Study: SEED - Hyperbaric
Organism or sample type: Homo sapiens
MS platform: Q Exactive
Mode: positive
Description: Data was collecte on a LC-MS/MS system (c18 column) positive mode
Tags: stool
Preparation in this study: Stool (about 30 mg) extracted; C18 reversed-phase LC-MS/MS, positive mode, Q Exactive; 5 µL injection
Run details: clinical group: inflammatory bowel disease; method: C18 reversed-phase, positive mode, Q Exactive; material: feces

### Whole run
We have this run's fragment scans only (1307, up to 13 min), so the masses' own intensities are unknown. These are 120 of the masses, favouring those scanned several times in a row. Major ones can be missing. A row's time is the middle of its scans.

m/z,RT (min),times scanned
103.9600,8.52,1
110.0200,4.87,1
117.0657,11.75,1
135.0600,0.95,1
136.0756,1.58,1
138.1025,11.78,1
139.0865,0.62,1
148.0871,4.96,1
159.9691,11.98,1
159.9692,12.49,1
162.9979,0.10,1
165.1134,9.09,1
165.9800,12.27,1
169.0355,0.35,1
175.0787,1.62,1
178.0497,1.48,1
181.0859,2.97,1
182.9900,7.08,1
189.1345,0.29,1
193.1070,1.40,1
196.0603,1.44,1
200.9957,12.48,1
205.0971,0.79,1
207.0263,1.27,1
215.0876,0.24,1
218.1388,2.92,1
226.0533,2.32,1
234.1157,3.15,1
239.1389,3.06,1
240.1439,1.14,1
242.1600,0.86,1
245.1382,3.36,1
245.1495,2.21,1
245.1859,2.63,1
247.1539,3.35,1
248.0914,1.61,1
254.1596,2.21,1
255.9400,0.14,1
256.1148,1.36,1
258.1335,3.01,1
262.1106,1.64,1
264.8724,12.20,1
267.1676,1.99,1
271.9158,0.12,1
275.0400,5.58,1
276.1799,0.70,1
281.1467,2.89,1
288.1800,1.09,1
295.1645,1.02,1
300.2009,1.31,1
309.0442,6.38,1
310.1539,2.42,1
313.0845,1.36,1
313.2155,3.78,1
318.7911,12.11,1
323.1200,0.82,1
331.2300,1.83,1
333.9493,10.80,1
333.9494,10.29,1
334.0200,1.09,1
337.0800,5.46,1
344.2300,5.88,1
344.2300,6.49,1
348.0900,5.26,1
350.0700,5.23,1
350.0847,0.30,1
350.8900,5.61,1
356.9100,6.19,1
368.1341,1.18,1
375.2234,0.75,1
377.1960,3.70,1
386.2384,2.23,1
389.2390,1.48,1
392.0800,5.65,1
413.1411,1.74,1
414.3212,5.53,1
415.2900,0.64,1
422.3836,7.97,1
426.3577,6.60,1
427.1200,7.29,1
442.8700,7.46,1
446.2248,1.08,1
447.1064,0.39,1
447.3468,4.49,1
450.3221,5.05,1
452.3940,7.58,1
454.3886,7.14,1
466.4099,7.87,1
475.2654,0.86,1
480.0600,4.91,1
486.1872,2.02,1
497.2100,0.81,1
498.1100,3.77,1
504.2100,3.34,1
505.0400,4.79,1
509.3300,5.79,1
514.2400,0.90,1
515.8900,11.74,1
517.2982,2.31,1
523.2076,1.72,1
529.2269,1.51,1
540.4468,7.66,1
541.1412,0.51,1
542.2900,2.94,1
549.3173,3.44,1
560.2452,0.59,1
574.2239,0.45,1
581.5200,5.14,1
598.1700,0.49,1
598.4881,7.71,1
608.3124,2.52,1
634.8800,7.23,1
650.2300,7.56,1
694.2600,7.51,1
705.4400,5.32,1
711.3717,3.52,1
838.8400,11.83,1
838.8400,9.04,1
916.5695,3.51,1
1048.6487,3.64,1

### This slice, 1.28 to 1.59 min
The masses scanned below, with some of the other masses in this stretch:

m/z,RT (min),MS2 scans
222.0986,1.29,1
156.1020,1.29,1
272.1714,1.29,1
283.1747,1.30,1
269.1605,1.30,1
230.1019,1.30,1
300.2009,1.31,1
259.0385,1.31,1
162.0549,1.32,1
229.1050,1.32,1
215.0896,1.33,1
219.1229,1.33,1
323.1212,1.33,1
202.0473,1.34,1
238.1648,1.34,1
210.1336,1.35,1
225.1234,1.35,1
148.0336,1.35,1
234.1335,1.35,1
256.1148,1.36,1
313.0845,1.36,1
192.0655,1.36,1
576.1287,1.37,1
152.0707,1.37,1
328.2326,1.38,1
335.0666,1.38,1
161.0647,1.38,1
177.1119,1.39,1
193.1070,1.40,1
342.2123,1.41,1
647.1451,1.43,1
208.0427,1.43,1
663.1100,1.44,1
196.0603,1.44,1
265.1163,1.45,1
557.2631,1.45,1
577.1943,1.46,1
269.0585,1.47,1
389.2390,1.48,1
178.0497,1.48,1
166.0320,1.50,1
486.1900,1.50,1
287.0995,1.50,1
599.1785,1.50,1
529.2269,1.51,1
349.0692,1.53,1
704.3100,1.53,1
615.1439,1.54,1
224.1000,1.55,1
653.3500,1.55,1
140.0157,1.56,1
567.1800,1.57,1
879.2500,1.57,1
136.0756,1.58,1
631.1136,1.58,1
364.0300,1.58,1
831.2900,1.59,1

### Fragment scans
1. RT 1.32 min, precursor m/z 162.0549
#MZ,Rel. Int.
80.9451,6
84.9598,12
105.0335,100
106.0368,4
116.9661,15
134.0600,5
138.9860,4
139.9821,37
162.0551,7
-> Composition C9H8NO2+; not identified further.
Structure candidates, most likely first: 44% Hippuric acid, O=C(O)CNC(=O)c1ccccc1 as [M+H-H2O]+ | 6% 2-phenyloxazol-5(4H)-one, O=C1CN=C(c2ccccc2)O1 as [M+H]+ | 50% not listed
Peak formulas, by exact mass: 105.0335: C7H5O+ (loss of C2H3NO) | 134.0600: C8H8NO+ (loss of CO) | 162.0551: C9H8NO2+ (precursor)

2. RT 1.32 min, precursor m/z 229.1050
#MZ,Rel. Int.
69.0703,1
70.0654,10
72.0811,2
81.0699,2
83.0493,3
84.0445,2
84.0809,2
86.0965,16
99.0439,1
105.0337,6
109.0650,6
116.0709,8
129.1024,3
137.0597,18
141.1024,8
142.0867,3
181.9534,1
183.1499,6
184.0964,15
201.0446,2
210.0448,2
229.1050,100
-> Fragments with one fitting formula: 86.0965 C5H12N+, 84.0809 C5H10N+, 84.0445 C4H6NO+, 72.0811 C4H10N+, 70.0654 C4H8N+, 69.0703 C5H9+. Possible markers: 86.0965 (leucine or isoleucine immonium), 70.0654 (proline immonium). No confident formula. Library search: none.

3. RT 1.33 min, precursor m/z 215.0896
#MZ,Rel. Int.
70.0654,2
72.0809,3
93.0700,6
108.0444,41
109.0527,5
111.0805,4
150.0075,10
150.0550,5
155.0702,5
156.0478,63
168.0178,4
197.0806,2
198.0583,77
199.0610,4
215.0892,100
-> Tentative composition C8H16NaO5+. This ion alone may not settle the call. Some main peaks are unassigned, so the spectrum may be mixed.

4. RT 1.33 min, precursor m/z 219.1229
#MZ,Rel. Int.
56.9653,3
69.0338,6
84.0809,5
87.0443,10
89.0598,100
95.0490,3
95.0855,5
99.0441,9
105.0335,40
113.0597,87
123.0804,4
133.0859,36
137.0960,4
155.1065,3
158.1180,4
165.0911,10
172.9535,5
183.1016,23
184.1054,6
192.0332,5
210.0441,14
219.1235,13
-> Likely formula C10H18O5 ([M+H]+, ion C10H19O5+).
Peak formulas, by exact mass: 69.0338: C4H5O+ (loss of C6H14O4) | 87.0443: C4H7O2+ (loss of C6H12O3) | 89.0598: C4H9O2+ (loss of C6H10O3) | 95.0855: C7H11+ (loss of C3H8O5) | 99.0441: C5H7O2+ (loss of C5H12O3) | 105.0335: C7H5O+ | 113.0597: C6H9O2+ (loss of C4H10O3) | 123.0804: C8H11O+ | 133.0859: C6H13O3+ (loss of C4H6O2) | 165.0911: C10H13O2+ (loss of 3 H2O) | 183.1016: C10H15O3+ (loss of 2 H2O) | 219.1235: C10H19O5+ (precursor)

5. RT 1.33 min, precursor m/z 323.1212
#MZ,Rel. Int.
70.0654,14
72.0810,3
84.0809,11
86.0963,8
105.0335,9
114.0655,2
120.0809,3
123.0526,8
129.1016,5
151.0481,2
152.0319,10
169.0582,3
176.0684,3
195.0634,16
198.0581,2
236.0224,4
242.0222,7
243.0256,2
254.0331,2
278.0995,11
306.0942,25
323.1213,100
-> Tentative composition C13H20N2NaO6+. Likely class: Carboxylic acids and derivatives.
Peak formulas, by exact mass: 70.0654: C4H8N+ | 72.0810: C4H10N+ | 84.0809: C5H10N+ | 86.0963: C5H12N+ | 105.0335: C7H5O+ | 120.0809: C8H10N+ | 123.0526: C4H8N2NaO+ | 129.1016: C6H13N2O+ (loss of C7H7NaO5) | 151.0481: C5H8N2NaO2+ (loss of C8H12O4) | 152.0319: C5H7NNaO3+ (loss of C8H13NO3) | 169.0582: C5H10N2NaO3+ (loss of C8H10O3) | 176.0684: C8H11NNaO2+ (loss of C5H9NO4) | 195.0634: C8H12NaO4+ (loss of C5H8N2O2) | 278.0995: C12H17NNaO5+ (loss of CH3NO) | 306.0942: C13H17NNaO6+ (loss of NH3) | 323.1213: C13H20N2NaO6+ (precursor)

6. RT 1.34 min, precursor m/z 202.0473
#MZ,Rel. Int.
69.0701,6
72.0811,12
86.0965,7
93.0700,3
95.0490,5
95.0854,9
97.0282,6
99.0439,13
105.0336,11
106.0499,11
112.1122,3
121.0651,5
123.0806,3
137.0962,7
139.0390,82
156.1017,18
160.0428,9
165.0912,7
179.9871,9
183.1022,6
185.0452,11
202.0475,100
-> [M+Na]+ of C9H9NO3, probably Hippuric acid, O=C(O)CNC(=O)c1ccccc1. Likely class: Benzene and substituted derivatives. This ion alone may not settle the call.
Peak formulas, by exact mass: 95.0490: C6H7O+ (loss of C3H2NNaO2) | 97.0282: C5H5O2+ (loss of C4H4NNaO) | 99.0439: C5H7O2+ (loss of C4H2NNaO) | 105.0336: C7H5O+ benzoyl | 121.0651: C8H9O+ (loss of CNNaO2) | 139.0390: C7H7O3+ (loss of C2H2NNa) | 185.0452: C9H8NNaO2+• | 202.0475: C9H9NNaO3+ (precursor)

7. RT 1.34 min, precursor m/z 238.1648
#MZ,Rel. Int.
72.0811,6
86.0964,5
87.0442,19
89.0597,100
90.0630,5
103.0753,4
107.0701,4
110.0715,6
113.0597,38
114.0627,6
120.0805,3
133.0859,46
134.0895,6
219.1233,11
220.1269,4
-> Likely formula C10H20O5 ([M+NH4]+, ion C10H24NO5+).
Structure candidates, most likely first: 41% 15-Crown-5, C1COCCOCCOCCOCCO1 as [M+NH4]+ | 14% 2-[2-[2-(2-ethenoxyethoxy)ethoxy]ethoxy]ethanol, C=COCCOCCOCCOCCO as [M+NH4]+ | 5% 4-[2-[2-(2-hydroxyethoxy)ethoxy]ethoxy]butan-2-one, CC(=O)CCOCCOCCOCCO as [M+NH4]+ | 3% 2-[2-[2-[2-(2-aminoethoxy)ethoxy]ethoxy]ethoxy]ethanol, NCCOCCOCCOCCOCCO as [M+H]+ | 37% not listed
Peak formulas, by exact mass: 87.0442: C4H7O2+ | 89.0597: C4H9O2+ (loss of C6H15NO3) | 103.0753: C5H11O2+ (loss of C5H13NO3) | 107.0701: C4H11O3+ (loss of C6H13NO2) | 113.0597: C6H9O2+ | 133.0859: C6H13O3+ (loss of C4H11NO2)

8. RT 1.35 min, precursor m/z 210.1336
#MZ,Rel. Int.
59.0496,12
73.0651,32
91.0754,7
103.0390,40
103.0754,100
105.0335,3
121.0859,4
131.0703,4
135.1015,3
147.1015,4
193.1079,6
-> Composition C8H20NO5+; not identified further. Likely class: Carboxylic acids and derivatives.
Peak formulas, by exact mass: 59.0496: C3H7O+ (loss of C5H13NO4) | 73.0651: C4H9O+ (loss of C4H11NO4) | 91.0754: C4H11O2+ (loss of C4H9NO3) | 103.0390: C4H7O3+ | 103.0754: C5H11O2+ (loss of C3H9NO3) | 121.0859: C5H13O3+ (loss of C3H7NO2) | 131.0703: C6H11O3+ | 147.1015: C7H15O3+ (loss of CH5NO2) | 193.1079: C8H17O5+ (loss of NH3)

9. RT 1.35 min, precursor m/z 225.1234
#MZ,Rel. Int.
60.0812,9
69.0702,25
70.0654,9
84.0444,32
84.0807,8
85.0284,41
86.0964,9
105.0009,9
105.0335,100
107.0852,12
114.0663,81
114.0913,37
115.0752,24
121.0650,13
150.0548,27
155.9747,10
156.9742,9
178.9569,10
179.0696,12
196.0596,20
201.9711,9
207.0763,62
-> Tentative composition C11H17N2O3+.
Peak formulas, by exact mass: 60.0812: C3H10N+ (loss of C8H7NO3) | 69.0702: C5H9+ (loss of C6H8N2O3) | 70.0654: C4H8N+ (loss of C7H9NO3) | 84.0444: C4H6NO+ (loss of C7H11NO2) | 84.0807: C5H10N+ (loss of C6H7NO3) | 85.0284: C4H5O2+ (loss of C7H12N2O) | 86.0964: C5H12N+ (loss of C6H5NO3) | 105.0335: C7H5O+ (loss of C4H12N2O2) | 107.0852: C8H11+ (loss of C3H6N2O3) | 114.0913: C6H12NO+ (loss of C5H5NO2) | 115.0752: C6H11O2+ (loss of C5H6N2O) | 121.0650: C8H9O+ (loss of C3H8N2O2) | 150.0548: C8H8NO2+ (loss of C3H9NO) | 179.0696: C10H11O3+ (loss of CH6N2)

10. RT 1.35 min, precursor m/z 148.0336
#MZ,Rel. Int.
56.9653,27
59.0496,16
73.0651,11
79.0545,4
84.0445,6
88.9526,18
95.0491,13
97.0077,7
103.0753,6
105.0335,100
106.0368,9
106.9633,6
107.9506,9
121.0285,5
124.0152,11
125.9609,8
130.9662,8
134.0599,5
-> No confident formula. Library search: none.

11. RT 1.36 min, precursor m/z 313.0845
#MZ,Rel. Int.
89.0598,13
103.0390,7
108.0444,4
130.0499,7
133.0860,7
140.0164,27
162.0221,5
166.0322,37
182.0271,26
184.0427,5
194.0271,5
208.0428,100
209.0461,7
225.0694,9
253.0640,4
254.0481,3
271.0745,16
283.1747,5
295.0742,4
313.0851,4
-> [M+H]+ of C13H16N2O5S, probably Acetaminophen mercapturate, CC(=O)Nc1ccc(O)c(SCC(NC(C)=O)C(=O)O)c1. Likely class: Carboxylic acids and derivatives.
Structure candidates for C13H16N2O5S [M+H]+, most likely first: 74% Acetaminophen mercapturate, CC(=O)Nc1ccc(O)c(SCC(NC(C)=O)C(=O)O)c1 | 26% not listed
Peak formulas, by exact mass: 89.0598: C4H9O2+ | 103.0390: C4H7O3+ | 108.0444: C6H6NO+ | 130.0499: C5H8NO3+ (loss of C8H9NO2S) | 133.0860: C6H13O3+ (loss of C7H4N2O2S) | 140.0164: C6H6NOS+ (loss of C7H11NO4) | 162.0221: C5H8NO3S+ (loss of C8H9NO2) | 166.0322: C8H8NOS+ (loss of C5H9NO4) | 182.0271: C8H8NO2S+ (loss of C5H9NO3) | 184.0427: C8H10NO2S+ (loss of C5H7NO3) | 194.0271: C9H8NO2S+ (loss of C4H9NO3) | 208.0428: C10H10NO2S+ (loss of C3H7NO3) | 225.0694: C10H13N2O2S+ (loss of C3H4O3) | 253.0640: C11H13N2O3S+ (loss of C2H4O2) | 271.0745: C11H15N2O4S+ (loss of C2H2O) | 295.0742: C13H15N2O4S+ (loss of H2O) | 313.0851: C13H17N2O5S+ (precursor)

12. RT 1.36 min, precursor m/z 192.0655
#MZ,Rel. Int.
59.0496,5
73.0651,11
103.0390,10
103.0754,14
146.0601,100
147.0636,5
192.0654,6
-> Likely formula C10H9NO3 ([M+H]+, ion C10H10NO3+).
Structure candidates for C10H9NO3 [M+H]+, most likely first: 30% 5-hydroxyindole-3-acetic acid, O=C(O)Cc1c[nH]c2ccc(O)cc12 | 3% 1-methyl-3-oxo-2H-isoindole-1-carboxylic acid, CC1(C(=O)O)NC(=O)c2ccccc21 | 67% not listed
Peak formulas, by exact mass: 103.0390: C4H7O3+ (loss of C6H3N) | 146.0601: C9H8NO+ (loss of CH2O2) | 192.0654: C10H10NO3+ (precursor)

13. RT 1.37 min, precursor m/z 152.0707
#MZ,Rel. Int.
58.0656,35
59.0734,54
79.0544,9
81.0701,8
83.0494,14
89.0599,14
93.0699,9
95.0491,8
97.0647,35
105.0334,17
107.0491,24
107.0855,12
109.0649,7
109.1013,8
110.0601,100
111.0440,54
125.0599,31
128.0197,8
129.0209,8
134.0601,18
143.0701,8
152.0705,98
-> Composition C8H10NO2+; not identified further.
Peak formulas, by exact mass: 79.0544: C6H7+ (loss of C2H3NO2) | 81.0701: C6H9+ (loss of C2HNO2) | 83.0494: C5H7O+ (loss of C3H3NO) | 93.0699: C7H9+ (loss of CHNO2) | 95.0491: C6H7O+ (loss of C2H3NO) | 97.0647: C6H9O+ (loss of C2HNO) | 105.0334: C7H5O+ (loss of CH5NO) | 107.0491: C7H7O+ (loss of CH3NO) | 109.0649: C7H9O+ (loss of HNCO) | 110.0601: C6H8NO+ (loss of C2H2O) | 111.0440: C6H7O2+ (loss of C2H3N) | 125.0599: C7H9O2+ (loss of HCN) | 134.0601: C8H8NO+ (loss of H2O) | 152.0705: C8H10NO2+ (precursor)

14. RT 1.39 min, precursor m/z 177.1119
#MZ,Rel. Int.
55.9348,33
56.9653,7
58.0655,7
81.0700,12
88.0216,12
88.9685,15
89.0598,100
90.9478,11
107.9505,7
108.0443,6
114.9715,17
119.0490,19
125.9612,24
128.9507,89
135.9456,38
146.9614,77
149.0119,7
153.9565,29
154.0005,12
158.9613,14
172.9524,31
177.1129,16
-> Likely inorganic or metal-containing ion.

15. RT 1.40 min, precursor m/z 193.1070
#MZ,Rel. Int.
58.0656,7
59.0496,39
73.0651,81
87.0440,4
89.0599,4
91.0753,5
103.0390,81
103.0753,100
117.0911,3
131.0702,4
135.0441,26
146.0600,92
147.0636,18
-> Likely formula C8H16O5 ([M+H]+, ion C8H17O5+).
Structure candidates for C8H16O5 [M+H]+, most likely first: 9% 2-[2-(2-Methoxyethoxy)ethoxy]-1,3-dioxolane, COCCOCCOC1OCCO1 | 4% 2-(2-ethoxyethoxy)ethyl methyl carbonate, CCOCCOCCOC(=O)OC | 3% 2-[2-(2-methoxyethoxy)ethoxy]ethyl formate, COCCOCCOCCOC=O | 84% not listed
Peak formulas, by exact mass: 59.0496: C3H7O+ (loss of C5H10O4) | 73.0651: C4H9O+ (loss of C4H8O4) | 91.0753: C4H11O2+ (loss of C4H6O3) | 103.0390: C4H7O3+ (loss of C4H10O2) | 103.0753: C5H11O2+ (loss of C3H6O3)

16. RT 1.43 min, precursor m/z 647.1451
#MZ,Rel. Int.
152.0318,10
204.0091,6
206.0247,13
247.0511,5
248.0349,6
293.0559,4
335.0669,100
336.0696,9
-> Elutes with scan 11, and the two masses fit one molecule, C13H16N2O5S, as [M+H]+ there and [2M+Na]+ here. Tentatively Acetaminophen mercapturate, CC(=O)Nc1ccc(O)c(SCC(NC(C)=O)C(=O)O)c1 (C13H16N2O5S, [2M+Na]+). Likely class: Carboxylic acids and derivatives. This ion alone may not settle the call.

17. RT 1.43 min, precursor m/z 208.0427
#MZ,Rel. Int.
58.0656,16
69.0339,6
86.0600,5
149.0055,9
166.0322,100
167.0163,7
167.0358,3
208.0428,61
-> Composition C10H10NO2S+; not identified further.
Peak formulas, by exact mass: 69.0339: C4H5O+ (loss of C6H5NOS) | 149.0055: C8H5OS+ (loss of C2H5NO) | 166.0322: C8H8NOS+ (loss of C2H2O) | 167.0163: C8H7O2S+ (loss of C2H3N) | 208.0428: C10H10NO2S+ (precursor)

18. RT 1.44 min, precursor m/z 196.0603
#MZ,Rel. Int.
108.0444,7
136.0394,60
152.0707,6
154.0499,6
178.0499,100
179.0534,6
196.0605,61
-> Composition C9H10NO4+; not identified further.
Peak formulas, by exact mass: 108.0444: C6H6NO+ (loss of C3H4O3) | 136.0394: C7H6NO2+ (loss of C2H4O2) | 152.0707: C8H10NO2+ (loss of CO2) | 154.0499: C7H8NO3+ (loss of C2H2O) | 178.0499: C9H8NO3+ (loss of H2O) | 196.0605: C9H10NO4+ (precursor)

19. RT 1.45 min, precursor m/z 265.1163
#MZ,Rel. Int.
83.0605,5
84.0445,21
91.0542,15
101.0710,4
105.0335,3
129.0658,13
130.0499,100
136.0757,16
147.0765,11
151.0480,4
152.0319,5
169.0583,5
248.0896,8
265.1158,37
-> Composition C13H17N2O4+; not identified further. Likely class: Carboxylic acids and derivatives.
Peak formulas, by exact mass: 83.0605: C4H7N2+ (loss of C9H10O4) | 84.0445: C4H6NO+ (loss of C9H11NO3) | 91.0542: C7H7+ (loss of C6H10N2O4) | 129.0658: C5H9N2O2+ (loss of C8H8O2) | 130.0499: C5H8NO3+ (loss of C8H9NO) | 136.0757: C8H10NO+ (loss of C5H7NO3) | 147.0765: C5H11N2O3+ (loss of C8H6O) | 265.1158: C13H17N2O4+ (precursor)

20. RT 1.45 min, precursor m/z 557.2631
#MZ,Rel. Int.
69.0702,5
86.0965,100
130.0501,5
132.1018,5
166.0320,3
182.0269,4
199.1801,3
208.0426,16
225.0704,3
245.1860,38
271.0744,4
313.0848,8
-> Fragments with one fitting formula: 130.0501 C5H8NO3+, 86.0965 C5H12N+, 69.0702 C5H9+. Possible markers: 86.0965 (leucine or isoleucine immonium). No confident formula. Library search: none.

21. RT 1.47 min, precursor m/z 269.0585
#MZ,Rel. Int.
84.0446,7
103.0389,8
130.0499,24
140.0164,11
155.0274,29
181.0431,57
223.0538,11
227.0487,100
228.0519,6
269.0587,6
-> Likely formula C11H12N2O4S ([M+H]+, ion C11H13N2O4S+). Likely class: Carboxylic acids and derivatives.
Peak formulas, by exact mass: 84.0446: C4H6NO+ (loss of C7H7NO3S) | 103.0389: C4H7O3+ (loss of C7H6N2OS) | 130.0499: C5H8NO3+ (loss of C6H5NOS) | 140.0164: C6H6NOS+ (loss of C5H7NO3) | 155.0274: C6H7N2OS+ (loss of C5H6O3) | 181.0431: C8H9N2OS+ (loss of C3H4O3) | 223.0538: C10H11N2O2S+ (loss of CH2O2) | 227.0487: C9H11N2O3S+ (loss of C2H2O) | 269.0587: C11H13N2O4S+ (precursor)

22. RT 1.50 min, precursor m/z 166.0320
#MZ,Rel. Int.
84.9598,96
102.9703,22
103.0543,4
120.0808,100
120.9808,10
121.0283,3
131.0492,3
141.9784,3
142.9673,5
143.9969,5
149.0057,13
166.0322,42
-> Composition C8H8NOS+; not identified further. May be an in-source fragment. Some main peaks are unassigned, so the spectrum may be mixed.

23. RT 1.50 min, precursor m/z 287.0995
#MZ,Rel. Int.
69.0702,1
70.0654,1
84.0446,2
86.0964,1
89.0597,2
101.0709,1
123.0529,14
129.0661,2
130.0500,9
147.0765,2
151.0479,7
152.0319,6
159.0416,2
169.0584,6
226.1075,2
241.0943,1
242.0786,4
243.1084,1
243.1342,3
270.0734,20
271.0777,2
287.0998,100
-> Best structure, with high confidence: Phenylacetylglutamine, NC(=O)CCC(NC(=O)Cc1ccccc1)C(=O)O (C13H16N2O4, [M+Na]+). Likely class: Carboxylic acids and derivatives.
Structure candidates for C13H16N2O4 [M+Na]+, most likely first: 91% Phenylacetylglutamine, NC(=O)CCC(NC(=O)Cc1ccccc1)C(=O)O | 9% not listed
Peak formulas, by exact mass: 69.0702: C5H9+ | 70.0654: C4H8N+ | 84.0446: C4H6NO+ | 86.0964: C5H12N+ | 89.0597: C4H9O2+ (loss of C9H7N2NaO2) | 101.0709: C4H9N2O+ (loss of C9H7NaO3) | 123.0529: C4H8N2NaO+ (loss of C9H8O3) | 129.0661: C5H9N2O2+ (loss of C8H7NaO2) | 130.0500: C5H8NO3+ (loss of C8H8NNaO) | 147.0765: C5H11N2O3+ (loss of C8H5NaO) | 151.0479: C5H8N2NaO2+ (loss of C8H8O2) | 152.0319: C5H7NNaO3+ (loss of C8H9NO) | 159.0416: C8H8NaO2+ (loss of C5H8N2O2) | 169.0584: C5H10N2NaO3+ (loss of C8H6O) | 241.0943: C12H14N2NaO2+ (loss of CH2O2) | 242.0786: C12H13NNaO3+ (loss of CH3NO) | 270.0734: C13H13NNaO4+ (loss of NH3) | 287.0998: C13H16N2NaO4+ (precursor)

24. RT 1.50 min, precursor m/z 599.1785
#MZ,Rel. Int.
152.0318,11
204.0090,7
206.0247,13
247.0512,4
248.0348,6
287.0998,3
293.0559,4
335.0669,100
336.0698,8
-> Ranked ion formulas (unconfirmed): C34H28N2NaO7+, score 0.20. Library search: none.

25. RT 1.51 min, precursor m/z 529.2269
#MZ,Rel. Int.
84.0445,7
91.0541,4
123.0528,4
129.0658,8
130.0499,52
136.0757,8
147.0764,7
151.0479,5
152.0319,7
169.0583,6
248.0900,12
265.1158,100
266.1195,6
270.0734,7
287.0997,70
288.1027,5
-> Comes out with scan 23, and together they fit one molecule, C13H16N2O4, as [M+Na]+ there and [2M+H]+ here. The ion is then C26H33N4O8+.
Peak formulas, by exact mass: 84.0445: C4H6NO+ | 129.0658: C5H9N2O2+ | 130.0499: C5H8NO3+ | 136.0757: C8H10NO+ | 147.0764: C5H11N2O3+

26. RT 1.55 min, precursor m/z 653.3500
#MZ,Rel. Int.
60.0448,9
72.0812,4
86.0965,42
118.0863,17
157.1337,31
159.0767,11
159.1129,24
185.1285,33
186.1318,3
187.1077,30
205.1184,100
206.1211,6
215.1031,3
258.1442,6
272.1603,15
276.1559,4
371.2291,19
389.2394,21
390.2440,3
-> Fragments with one fitting formula: 159.1129 C7H15N2O2+, 159.0767 C6H11N2O3+, 157.1337 C8H17N2O+, 118.0863 C5H12NO2+, 86.0965 C5H12N+, 60.0448 C2H6NO+. Possible markers: 86.0965 (leucine or isoleucine immonium). No confident formula. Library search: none.

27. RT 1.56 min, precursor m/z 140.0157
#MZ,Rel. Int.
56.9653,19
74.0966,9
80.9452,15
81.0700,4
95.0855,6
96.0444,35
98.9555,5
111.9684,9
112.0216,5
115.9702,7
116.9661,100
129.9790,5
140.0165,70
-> No confident formula. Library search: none.

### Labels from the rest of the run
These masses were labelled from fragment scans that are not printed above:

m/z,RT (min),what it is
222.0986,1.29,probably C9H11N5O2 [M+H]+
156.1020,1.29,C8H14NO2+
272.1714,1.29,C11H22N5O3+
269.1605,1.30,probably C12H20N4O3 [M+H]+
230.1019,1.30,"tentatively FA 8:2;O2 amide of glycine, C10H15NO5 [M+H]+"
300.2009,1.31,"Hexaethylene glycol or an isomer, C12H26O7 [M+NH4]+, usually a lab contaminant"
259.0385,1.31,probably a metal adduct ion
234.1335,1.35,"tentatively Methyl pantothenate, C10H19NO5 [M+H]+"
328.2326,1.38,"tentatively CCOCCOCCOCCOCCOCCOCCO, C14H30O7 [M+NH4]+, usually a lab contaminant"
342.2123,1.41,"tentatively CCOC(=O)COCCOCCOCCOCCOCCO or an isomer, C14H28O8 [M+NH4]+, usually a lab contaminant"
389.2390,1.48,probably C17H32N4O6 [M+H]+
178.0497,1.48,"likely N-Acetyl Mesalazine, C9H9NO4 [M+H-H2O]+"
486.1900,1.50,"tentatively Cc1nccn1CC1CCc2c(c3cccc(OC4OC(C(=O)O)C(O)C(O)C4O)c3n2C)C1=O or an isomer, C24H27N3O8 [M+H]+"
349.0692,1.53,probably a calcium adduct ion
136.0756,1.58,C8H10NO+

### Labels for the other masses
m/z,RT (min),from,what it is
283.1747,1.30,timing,"probably [M+H]+ of the molecule that gives 300.2009 (Hexaethylene glycol or an isomer), usually a lab contaminant"
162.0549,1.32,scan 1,C9H8NO2+
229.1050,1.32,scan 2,unknown
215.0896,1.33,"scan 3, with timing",probably [M+Na]+ of the molecule that gives 193.1070 (C8H16O5)
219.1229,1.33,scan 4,probably C10H18O5 [M+H]+
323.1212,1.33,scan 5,tentatively C13H20N2NaO6+
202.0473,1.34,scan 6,"likely Hippuric acid, C9H9NO3 [M+Na]+"
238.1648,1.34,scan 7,probably C10H20O5 [M+NH4]+
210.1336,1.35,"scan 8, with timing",probably [M+NH4]+ of the molecule that gives 193.1070 (C8H16O5)
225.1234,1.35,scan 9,tentatively C11H17N2O3+
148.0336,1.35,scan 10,unknown
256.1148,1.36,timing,probably [M+Na]+ of the molecule that gives 234.1335 (tentatively Methyl pantothenate)
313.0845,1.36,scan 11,"likely Acetaminophen mercapturate, C13H16N2O5S [M+H]+"
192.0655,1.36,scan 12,probably C10H9NO3 [M+H]+
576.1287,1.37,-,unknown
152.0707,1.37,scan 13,C8H10NO2+
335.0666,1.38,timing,probably [M+Na]+ of the molecule that gives 313.0845 (likely Acetaminophen mercapturate)
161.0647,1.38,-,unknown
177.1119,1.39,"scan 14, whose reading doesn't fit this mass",unknown
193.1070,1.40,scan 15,probably C8H16O5 [M+H]+
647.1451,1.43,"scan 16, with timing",probably [2M+Na]+ of the molecule that gives 313.0845 (likely Acetaminophen mercapturate)
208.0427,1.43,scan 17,C10H10NO2S+
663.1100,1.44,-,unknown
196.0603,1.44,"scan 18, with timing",probably [M+H]+ of the molecule that gives 178.0497 (likely N-Acetyl Mesalazine)
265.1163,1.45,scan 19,C13H17N2O4+
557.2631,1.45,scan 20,unknown
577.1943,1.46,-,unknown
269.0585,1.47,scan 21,probably C11H12N2O4S [M+H]+
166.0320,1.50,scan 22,probably C8H8NOS+ (the spectrum may be mixed)
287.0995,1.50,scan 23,"Phenylacetylglutamine, C13H16N2O4 [M+Na]+"
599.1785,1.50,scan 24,unknown
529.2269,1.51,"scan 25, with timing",probably [2M+H]+ of the molecule that gives 287.0995 (Phenylacetylglutamine)
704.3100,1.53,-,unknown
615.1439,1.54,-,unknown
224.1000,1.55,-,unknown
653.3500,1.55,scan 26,unknown
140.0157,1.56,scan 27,unknown
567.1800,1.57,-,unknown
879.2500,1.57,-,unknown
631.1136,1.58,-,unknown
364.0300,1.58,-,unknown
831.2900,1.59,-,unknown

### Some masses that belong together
- At 1.31 min, 2 masses probably come from one molecule, Hexaethylene glycol or an isomer (C12H26O7), usually a lab contaminant: 300.2009 [M+NH4]+ and 283.1747 [M+H]+.
- At 1.35 min, 2 masses probably come from one molecule, tentatively Methyl pantothenate (C10H19NO5): 234.1335 [M+H]+ and 256.1148 [M+Na]+.
- At 1.36 min, 3 masses probably come from one molecule, likely Acetaminophen mercapturate (C13H16N2O5S): 313.0845 [M+H]+, 335.0666 [M+Na]+ and 647.1451 [2M+Na]+.
- At 1.40 min, 3 masses probably come from one molecule, C8H16O5: 193.1070 [M+H]+, 215.0896 [M+Na]+ and 210.1336 [M+NH4]+.
- At 1.48 min, 2 masses probably come from one molecule, likely N-Acetyl Mesalazine (C9H9NO4): 178.0497 [M+H-H2O]+ and 196.0603 [M+H]+.
- At 1.50 min, 2 masses probably come from one molecule, Phenylacetylglutamine (C13H16N2O4): 287.0995 [M+Na]+ and 529.2269 [2M+H]+.